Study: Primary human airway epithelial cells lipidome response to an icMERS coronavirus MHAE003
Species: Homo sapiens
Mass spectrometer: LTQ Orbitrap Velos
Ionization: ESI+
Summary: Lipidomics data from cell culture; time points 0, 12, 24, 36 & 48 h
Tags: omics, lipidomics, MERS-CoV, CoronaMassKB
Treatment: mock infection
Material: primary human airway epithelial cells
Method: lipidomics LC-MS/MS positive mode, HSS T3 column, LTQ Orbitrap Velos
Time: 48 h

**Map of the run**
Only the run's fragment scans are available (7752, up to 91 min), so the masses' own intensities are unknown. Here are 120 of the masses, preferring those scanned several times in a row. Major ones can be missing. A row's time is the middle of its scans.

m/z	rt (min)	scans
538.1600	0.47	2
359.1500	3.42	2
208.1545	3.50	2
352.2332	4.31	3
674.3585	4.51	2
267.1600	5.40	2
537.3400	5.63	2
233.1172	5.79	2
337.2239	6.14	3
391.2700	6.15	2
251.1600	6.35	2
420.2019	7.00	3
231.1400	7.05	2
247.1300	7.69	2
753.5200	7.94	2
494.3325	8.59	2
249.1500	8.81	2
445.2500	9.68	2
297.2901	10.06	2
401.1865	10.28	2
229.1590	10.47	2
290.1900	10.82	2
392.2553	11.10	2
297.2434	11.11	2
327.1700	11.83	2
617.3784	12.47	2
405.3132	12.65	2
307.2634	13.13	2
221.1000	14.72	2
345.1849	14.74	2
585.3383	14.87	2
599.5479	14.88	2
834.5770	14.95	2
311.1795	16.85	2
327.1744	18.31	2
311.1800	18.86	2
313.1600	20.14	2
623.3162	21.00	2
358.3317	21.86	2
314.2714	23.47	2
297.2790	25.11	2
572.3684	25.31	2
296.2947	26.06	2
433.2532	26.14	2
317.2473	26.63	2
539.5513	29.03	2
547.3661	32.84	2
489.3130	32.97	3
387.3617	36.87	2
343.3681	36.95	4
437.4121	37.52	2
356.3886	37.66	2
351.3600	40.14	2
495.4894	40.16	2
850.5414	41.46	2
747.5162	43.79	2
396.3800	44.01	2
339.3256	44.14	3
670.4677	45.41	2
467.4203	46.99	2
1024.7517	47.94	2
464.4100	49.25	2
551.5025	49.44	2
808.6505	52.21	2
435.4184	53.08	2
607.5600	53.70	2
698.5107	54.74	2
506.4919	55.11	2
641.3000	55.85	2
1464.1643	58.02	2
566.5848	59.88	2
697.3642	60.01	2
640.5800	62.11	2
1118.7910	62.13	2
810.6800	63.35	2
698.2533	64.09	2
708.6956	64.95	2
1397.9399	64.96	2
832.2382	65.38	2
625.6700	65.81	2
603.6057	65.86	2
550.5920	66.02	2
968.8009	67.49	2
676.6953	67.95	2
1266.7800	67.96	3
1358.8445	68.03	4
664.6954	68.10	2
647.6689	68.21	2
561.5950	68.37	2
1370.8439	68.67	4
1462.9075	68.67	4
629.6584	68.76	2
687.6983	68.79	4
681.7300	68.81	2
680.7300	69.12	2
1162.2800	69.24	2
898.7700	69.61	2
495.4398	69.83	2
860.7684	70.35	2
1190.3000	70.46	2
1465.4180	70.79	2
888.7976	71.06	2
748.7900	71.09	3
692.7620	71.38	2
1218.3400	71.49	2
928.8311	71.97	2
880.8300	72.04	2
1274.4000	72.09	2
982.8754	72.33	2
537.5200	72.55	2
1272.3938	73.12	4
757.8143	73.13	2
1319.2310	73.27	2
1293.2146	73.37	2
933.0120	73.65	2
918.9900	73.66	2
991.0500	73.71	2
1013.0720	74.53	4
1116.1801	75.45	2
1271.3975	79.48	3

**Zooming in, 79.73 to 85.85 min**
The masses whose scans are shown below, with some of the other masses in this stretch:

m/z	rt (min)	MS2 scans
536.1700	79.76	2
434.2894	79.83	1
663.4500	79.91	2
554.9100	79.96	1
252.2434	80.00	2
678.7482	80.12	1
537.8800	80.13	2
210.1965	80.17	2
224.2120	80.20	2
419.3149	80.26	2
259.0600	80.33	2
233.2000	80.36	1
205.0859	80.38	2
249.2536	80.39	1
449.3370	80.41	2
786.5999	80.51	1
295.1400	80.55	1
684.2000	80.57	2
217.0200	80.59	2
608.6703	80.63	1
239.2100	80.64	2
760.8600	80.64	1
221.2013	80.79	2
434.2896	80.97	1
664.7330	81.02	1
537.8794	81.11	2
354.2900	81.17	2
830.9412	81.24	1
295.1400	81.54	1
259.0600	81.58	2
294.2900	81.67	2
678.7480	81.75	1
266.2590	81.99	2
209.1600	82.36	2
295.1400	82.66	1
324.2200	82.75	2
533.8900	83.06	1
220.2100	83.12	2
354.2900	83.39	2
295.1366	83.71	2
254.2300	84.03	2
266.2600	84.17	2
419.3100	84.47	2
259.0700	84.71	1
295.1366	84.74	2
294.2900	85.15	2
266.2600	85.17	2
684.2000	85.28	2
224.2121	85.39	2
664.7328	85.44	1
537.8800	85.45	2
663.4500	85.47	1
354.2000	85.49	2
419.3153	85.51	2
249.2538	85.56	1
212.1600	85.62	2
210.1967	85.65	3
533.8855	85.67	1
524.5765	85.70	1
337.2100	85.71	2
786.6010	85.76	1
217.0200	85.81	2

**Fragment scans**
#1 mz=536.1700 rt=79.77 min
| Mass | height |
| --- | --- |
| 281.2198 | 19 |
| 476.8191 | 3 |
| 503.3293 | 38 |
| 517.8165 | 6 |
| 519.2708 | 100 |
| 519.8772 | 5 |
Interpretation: Reads as siloxane background ion. A better scan would help confirm this. Confidence 0.93.

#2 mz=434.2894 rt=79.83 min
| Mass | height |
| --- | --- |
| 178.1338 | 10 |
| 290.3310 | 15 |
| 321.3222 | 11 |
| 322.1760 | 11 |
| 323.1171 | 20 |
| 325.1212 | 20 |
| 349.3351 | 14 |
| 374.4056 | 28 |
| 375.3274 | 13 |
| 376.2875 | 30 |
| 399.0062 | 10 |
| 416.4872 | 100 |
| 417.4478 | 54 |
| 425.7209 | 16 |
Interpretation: Tentative composition C25H40NO5+. Much of the strong signal is not assigned to this ion.

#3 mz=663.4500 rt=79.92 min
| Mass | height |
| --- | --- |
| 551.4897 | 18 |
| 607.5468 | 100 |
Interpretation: Ion formula C42H64O4P+; adduct and structure open. A better scan would help confirm this. Much of the strong signal is not assigned to this ion.

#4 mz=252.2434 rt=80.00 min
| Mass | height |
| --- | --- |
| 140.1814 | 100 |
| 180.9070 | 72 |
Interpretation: Ion formula C15H30N3+; adduct and structure open. A better scan would help confirm this. Much of the strong signal is not assigned to this ion.

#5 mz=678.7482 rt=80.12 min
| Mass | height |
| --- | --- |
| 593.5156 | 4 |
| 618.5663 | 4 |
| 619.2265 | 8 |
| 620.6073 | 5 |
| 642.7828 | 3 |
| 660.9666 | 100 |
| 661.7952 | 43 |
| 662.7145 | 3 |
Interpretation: Reads as inorganic or metal-containing ion. A better scan would help confirm this. Confidence 0.76.

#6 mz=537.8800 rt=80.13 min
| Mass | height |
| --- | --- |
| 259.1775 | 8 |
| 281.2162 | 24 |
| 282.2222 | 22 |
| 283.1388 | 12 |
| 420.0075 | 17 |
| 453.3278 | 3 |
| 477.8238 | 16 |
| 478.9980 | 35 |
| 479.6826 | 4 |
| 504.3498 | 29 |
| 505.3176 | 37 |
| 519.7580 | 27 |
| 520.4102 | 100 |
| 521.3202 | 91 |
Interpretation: Reads as inorganic or metal-containing ion. A better scan would help confirm this. Confidence 0.78.

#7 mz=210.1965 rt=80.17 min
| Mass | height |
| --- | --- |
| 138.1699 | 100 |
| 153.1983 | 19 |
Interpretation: Ion formula C12H24N3+; adduct and structure open. A better scan would help confirm this. Much of the strong signal is not assigned to this ion.

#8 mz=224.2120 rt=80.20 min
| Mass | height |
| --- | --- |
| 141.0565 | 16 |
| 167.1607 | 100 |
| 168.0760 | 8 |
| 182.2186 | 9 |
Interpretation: Ion formula C13H26N3+; adduct and structure open. A better scan would help confirm this. Much of the strong signal is not assigned to this ion.

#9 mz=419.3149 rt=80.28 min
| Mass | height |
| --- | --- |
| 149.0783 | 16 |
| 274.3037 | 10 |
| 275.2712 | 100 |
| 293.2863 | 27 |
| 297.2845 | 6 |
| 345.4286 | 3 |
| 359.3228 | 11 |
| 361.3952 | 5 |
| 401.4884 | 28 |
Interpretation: Tentative composition C26H43O4+. A better scan would help confirm this.

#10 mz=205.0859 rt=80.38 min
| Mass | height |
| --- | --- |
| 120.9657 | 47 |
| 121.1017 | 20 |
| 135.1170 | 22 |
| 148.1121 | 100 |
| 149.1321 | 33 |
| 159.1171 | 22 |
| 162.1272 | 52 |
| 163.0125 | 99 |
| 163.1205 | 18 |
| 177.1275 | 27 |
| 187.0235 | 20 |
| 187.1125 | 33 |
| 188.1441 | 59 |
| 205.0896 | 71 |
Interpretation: Low-mass fragments fit 121.1017 C9H13+.

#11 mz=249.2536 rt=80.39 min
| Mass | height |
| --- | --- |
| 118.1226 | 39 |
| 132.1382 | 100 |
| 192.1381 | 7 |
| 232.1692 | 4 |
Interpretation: Low-mass fragments fit 132.1382 C7H18NO+, 118.1226 C6H16NO+.

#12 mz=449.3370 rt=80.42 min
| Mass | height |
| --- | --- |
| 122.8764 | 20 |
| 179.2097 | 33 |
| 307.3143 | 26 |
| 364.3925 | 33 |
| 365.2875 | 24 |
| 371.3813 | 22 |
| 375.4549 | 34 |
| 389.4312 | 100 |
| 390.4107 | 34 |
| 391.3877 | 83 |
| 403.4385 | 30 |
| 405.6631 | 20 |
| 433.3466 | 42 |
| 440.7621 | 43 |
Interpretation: Tentative composition C26H45N2O4+. A better scan would help confirm this. Much of the strong signal is not assigned to this ion.

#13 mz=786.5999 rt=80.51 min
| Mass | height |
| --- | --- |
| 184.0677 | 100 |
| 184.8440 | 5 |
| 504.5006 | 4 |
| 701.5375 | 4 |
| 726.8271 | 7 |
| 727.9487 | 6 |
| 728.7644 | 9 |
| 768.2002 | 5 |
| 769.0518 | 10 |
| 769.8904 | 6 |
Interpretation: Tentative composition C44H85NO8P+.

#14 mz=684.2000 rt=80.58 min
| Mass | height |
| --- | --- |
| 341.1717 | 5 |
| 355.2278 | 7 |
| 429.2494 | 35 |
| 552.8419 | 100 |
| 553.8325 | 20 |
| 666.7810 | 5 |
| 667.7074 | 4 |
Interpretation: Reads as siloxane background ion. A better scan would help confirm this. Confidence 0.93.

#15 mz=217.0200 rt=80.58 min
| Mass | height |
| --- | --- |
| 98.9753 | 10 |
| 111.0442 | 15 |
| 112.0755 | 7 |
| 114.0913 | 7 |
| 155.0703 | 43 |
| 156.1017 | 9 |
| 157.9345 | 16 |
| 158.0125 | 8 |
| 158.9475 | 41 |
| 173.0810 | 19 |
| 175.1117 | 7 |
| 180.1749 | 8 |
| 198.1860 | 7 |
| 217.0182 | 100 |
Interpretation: No confident match or formula.

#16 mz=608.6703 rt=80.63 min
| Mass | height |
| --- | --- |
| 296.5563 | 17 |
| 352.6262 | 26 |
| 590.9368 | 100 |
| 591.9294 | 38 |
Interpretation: Tentative composition C41H86NO+.

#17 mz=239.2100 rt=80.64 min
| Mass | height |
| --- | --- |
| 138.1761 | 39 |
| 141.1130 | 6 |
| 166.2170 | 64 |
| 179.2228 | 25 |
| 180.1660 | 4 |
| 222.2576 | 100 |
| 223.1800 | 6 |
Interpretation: Ion formula C14H27N2O+; adduct and structure open. A better scan would help confirm this. Much of the strong signal is not assigned to this ion.

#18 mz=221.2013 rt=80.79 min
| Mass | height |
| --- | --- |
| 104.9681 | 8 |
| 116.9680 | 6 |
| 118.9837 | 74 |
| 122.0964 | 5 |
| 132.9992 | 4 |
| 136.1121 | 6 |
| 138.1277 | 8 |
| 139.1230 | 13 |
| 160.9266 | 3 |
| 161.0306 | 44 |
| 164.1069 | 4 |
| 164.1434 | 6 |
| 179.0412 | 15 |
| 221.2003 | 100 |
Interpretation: Low-mass fragments fit 164.1434 C11H18N+, 139.1230 C8H15N2+, 138.1277 C9H16N+, 136.1121 C9H14N+, 122.0964 C8H12N+.

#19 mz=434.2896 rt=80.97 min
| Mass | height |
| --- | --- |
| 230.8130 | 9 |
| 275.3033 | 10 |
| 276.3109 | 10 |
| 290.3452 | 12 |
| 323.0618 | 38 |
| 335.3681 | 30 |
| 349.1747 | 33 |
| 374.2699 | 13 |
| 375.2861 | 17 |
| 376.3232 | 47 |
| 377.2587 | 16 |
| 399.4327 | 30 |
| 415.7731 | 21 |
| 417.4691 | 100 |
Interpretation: Tentative composition C25H40NO5+. Much of the strong signal is not assigned to this ion.

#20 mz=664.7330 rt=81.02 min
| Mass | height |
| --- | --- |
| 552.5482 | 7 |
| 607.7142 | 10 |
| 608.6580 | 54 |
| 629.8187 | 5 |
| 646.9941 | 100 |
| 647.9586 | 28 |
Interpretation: Reads as inorganic or metal-containing ion. Confidence 0.80.

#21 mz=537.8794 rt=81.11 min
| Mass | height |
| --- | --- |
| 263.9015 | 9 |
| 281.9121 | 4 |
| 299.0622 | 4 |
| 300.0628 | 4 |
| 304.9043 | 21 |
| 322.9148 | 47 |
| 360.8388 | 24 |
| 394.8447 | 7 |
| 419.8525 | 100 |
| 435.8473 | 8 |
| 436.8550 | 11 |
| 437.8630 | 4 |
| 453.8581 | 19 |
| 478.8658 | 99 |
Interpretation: Reads as inorganic or metal-containing ion. Confidence 0.80.

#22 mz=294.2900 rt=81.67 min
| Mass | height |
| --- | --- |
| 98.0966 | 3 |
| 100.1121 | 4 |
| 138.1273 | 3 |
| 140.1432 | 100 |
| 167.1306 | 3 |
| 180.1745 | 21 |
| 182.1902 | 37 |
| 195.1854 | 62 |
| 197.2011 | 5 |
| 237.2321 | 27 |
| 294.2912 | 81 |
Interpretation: C18H36N3+; most likely C18H35N3 as [M+H]+. No structure assigned. Confidence 0.87.
Annotated peaks: 140.1432 = C9H18N+ | 180.1745 = C12H22N+ | 182.1902 = C12H24N+ | 195.1854 = C12H23N2+ loss of C6H13N | 197.2011 = C12H25N2+ loss of C6H11N | 237.2321 = C15H29N2+ loss of C3H7N | 294.2912 = precursor

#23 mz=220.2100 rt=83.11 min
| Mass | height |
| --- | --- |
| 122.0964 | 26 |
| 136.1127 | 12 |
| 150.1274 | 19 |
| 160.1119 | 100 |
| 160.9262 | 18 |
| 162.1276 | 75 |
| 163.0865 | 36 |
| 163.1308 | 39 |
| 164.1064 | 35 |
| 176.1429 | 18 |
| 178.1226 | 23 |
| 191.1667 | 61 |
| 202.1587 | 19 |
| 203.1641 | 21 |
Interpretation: No annotation.

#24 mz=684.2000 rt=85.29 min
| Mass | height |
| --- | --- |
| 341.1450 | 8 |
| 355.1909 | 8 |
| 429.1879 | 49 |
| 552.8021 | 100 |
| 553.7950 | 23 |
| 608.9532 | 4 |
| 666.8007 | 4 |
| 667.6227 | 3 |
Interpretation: Reads as siloxane background ion. A better scan would help confirm this. Confidence 0.93.

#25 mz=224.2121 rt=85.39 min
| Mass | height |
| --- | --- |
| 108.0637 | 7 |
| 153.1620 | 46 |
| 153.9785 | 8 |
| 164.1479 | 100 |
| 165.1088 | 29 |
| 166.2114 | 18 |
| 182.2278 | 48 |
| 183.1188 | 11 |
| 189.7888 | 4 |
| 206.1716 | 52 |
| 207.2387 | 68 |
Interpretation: Ion formula C13H26N3+; adduct and structure open. A better scan would help confirm this. Much of the strong signal is not assigned to this ion.

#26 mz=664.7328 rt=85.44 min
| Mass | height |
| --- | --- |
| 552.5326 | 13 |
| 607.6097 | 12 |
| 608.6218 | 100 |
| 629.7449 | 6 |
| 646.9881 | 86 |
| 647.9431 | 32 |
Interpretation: Reads as inorganic or metal-containing ion. A better scan would help confirm this. Confidence 0.77.

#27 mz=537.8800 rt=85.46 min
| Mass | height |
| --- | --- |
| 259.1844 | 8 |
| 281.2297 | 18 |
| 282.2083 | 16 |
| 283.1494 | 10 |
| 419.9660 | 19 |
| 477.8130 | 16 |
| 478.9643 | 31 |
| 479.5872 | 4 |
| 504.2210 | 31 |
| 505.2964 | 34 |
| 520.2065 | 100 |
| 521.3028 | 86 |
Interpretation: Reads as inorganic or metal-containing ion. A better scan would help confirm this. Confidence 0.78.

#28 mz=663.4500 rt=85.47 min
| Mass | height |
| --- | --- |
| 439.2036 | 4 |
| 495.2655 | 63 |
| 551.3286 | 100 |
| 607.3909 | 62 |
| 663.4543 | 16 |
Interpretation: Likely Tris(2,4-di-tert-butylphenyl)phosphate, CC(C)(C)c1ccc(OP(=O)(Oc2ccc(C(C)(C)C)cc2C(C)(C)C)Oc2ccc(C(C)(C)C)cc2C(C)(C)C)c(C(C)(C)C)c1 (C42H63O4P, [M+H]+). Confidence 0.80.
Possible structures for C42H63O4P [M+H]+ (probability): Tris(2,4-di-tert-butylphenyl)phosphate, CC(C)(C)c1ccc(OP(=O)(Oc2ccc(C(C)(C)C)cc2C(C)(C)C)Oc2ccc(C(C)(C)C)cc2C(C)(C)C)c(C(C)(C)C)c1, p=0.80 | tris(3,5-ditert-butylphenyl) phosphate, CC(C)(C)c1cc(OP(=O)(Oc2cc(C(C)(C)C)cc(C(C)(C)C)c2)Oc2cc(C(C)(C)C)cc(C(C)(C)C)c2)cc(C(C)(C)C)c1, p=0.04 | other, p=0.16
Annotated peaks: 495.2655 = C30H40O4P+ | 551.3286 = C34H48O4P+ | 607.3909 = C38H56O4P+ loss of C4H8 | 663.4543 = precursor

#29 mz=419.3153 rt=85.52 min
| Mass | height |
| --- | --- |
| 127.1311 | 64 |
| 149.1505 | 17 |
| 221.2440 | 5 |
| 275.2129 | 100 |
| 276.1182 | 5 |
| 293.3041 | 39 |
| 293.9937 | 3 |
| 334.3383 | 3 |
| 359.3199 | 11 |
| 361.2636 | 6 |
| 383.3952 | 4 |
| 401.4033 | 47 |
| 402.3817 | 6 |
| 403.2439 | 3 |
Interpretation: Tentative composition C26H43O4+. A better scan would help confirm this. Much of the strong signal is not assigned to this ion.

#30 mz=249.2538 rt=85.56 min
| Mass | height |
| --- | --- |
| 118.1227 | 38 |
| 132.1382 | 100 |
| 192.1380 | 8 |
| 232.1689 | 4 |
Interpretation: Low-mass fragments fit 132.1382 C7H18NO+, 118.1227 C6H16NO+.

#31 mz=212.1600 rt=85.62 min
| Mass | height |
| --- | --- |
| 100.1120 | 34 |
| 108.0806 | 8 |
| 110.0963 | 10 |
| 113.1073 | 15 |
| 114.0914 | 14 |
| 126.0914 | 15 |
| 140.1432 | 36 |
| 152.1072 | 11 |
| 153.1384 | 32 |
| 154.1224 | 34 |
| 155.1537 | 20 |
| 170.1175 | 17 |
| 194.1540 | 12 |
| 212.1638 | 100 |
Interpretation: Not annotated.

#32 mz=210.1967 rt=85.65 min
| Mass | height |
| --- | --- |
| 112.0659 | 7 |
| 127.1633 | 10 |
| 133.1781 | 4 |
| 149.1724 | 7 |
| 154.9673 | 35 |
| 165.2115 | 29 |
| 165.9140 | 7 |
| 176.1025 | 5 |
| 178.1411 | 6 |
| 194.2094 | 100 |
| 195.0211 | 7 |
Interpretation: Ion formula C12H24N3+; adduct and structure open. A better scan would help confirm this. Much of the strong signal is not assigned to this ion.

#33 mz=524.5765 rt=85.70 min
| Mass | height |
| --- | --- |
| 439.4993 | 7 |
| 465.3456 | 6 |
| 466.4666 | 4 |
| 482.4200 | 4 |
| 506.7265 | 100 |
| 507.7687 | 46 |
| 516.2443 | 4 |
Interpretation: Tentative composition C35H74NO+.

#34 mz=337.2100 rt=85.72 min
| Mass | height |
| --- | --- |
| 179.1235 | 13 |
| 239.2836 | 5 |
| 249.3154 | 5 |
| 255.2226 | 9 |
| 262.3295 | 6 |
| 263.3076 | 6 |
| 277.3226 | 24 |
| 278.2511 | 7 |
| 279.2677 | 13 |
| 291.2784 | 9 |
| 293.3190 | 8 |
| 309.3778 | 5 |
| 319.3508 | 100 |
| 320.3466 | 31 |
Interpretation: Tentative composition C18H29N2O4+. A better scan would help confirm this. Much of the strong signal is not assigned to this ion.

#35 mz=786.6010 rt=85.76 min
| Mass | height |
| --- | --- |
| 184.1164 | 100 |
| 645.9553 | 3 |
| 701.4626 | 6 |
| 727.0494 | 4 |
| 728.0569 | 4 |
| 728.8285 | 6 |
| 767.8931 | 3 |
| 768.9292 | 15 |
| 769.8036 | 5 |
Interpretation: Tentative composition C44H85NO8P+. Much of the strong signal is not assigned to this ion.

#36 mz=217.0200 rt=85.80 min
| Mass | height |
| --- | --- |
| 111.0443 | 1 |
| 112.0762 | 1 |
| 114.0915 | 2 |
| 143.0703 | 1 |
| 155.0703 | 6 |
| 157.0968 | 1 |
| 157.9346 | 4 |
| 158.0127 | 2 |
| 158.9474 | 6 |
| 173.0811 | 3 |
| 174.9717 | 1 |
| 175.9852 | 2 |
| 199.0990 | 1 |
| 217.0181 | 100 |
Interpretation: No confident match or formula.

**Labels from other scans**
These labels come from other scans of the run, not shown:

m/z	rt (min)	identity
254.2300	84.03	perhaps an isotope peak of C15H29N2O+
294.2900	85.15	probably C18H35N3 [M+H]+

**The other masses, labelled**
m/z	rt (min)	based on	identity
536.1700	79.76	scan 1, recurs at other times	probably a siloxane background ion (perhaps background, or a peak's tail)
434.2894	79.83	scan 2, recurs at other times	tentatively C25H40NO5+ (the spectrum may be mixed) (perhaps background, or a peak's tail)
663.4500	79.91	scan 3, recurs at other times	probably C42H64O4P+ (the spectrum may be mixed) (perhaps background, or a peak's tail)
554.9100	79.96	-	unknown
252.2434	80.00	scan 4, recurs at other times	probably C15H30N3+ (the spectrum may be mixed) (perhaps background, or a peak's tail)
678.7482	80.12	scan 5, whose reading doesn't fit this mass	unknown
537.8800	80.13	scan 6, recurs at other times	probably an inorganic or metal-containing ion (perhaps background, or a peak's tail)
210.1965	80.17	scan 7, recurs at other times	probably C12H24N3+ (the spectrum may be mixed) (perhaps background, or a peak's tail)
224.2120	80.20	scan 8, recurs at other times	probably C13H26N3+ (the spectrum may be mixed) (perhaps background, or a peak's tail)
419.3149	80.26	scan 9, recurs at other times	tentatively C26H43O4+ (perhaps background, or a peak's tail)
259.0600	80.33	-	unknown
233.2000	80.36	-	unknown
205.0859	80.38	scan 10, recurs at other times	unknown (perhaps background, or a peak's tail)
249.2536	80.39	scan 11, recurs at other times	unknown (perhaps background, or a peak's tail)
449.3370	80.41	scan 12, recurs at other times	tentatively C26H45N2O4+ (the spectrum may be mixed) (perhaps background, or a peak's tail)
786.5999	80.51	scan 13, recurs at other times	tentatively C44H85NO8P+ (perhaps background, or a peak's tail)
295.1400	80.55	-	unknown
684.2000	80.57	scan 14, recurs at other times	probably a siloxane background ion (perhaps background, or a peak's tail)
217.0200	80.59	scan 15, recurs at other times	unknown (perhaps background, or a peak's tail)
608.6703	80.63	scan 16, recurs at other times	tentatively C41H86NO+ (perhaps background, or a peak's tail)
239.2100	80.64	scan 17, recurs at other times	probably C14H27N2O+ (the spectrum may be mixed) (perhaps background, or a peak's tail)
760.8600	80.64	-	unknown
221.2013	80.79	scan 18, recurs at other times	unknown (perhaps background, or a peak's tail)
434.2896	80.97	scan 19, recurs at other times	tentatively C25H40NO5+ (the spectrum may be mixed) (perhaps background, or a peak's tail)
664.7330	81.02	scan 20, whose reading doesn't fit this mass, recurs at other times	unknown (perhaps background, or a peak's tail)
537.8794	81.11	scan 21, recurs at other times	probably an inorganic or metal-containing ion (perhaps background, or a peak's tail)
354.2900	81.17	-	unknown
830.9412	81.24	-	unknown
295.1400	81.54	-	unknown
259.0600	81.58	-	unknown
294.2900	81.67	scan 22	probably C18H35N3 [M+H]+
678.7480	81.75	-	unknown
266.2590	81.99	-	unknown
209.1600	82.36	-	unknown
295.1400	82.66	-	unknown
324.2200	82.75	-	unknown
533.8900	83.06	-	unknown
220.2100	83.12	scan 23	unknown
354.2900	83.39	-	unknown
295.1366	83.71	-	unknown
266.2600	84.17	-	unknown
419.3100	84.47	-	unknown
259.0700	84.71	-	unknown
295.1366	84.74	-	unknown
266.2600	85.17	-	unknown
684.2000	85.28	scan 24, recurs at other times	probably a siloxane background ion (perhaps background, or a peak's tail)
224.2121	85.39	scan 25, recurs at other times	probably C13H26N3+ (the spectrum may be mixed) (perhaps background, or a peak's tail)
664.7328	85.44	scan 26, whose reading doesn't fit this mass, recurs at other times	unknown (perhaps background, or a peak's tail)
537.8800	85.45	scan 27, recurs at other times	probably an inorganic or metal-containing ion (perhaps background, or a peak's tail)
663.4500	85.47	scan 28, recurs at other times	likely Tris(2,4-di-tert-butylphenyl)phosphate, C42H63O4P [M+H]+, usually a lab contaminant (perhaps background, or a peak's tail)
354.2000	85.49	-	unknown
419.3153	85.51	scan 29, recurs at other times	tentatively C26H43O4+ (the spectrum may be mixed) (perhaps background, or a peak's tail)
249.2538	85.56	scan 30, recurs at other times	unknown (perhaps background, or a peak's tail)
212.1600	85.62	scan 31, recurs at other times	unknown (perhaps background, or a peak's tail)
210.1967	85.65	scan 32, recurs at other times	probably C12H24N3+ (the spectrum may be mixed) (perhaps background, or a peak's tail)
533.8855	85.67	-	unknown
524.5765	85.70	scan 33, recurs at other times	tentatively C35H74NO+ (perhaps background, or a peak's tail)
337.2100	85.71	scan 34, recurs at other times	tentatively C18H29N2O4+ (the spectrum may be mixed) (perhaps background, or a peak's tail)
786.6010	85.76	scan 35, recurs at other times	tentatively C44H85NO8P+ (the spectrum may be mixed) (perhaps background, or a peak's tail)
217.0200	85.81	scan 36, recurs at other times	unknown (perhaps background, or a peak's tail)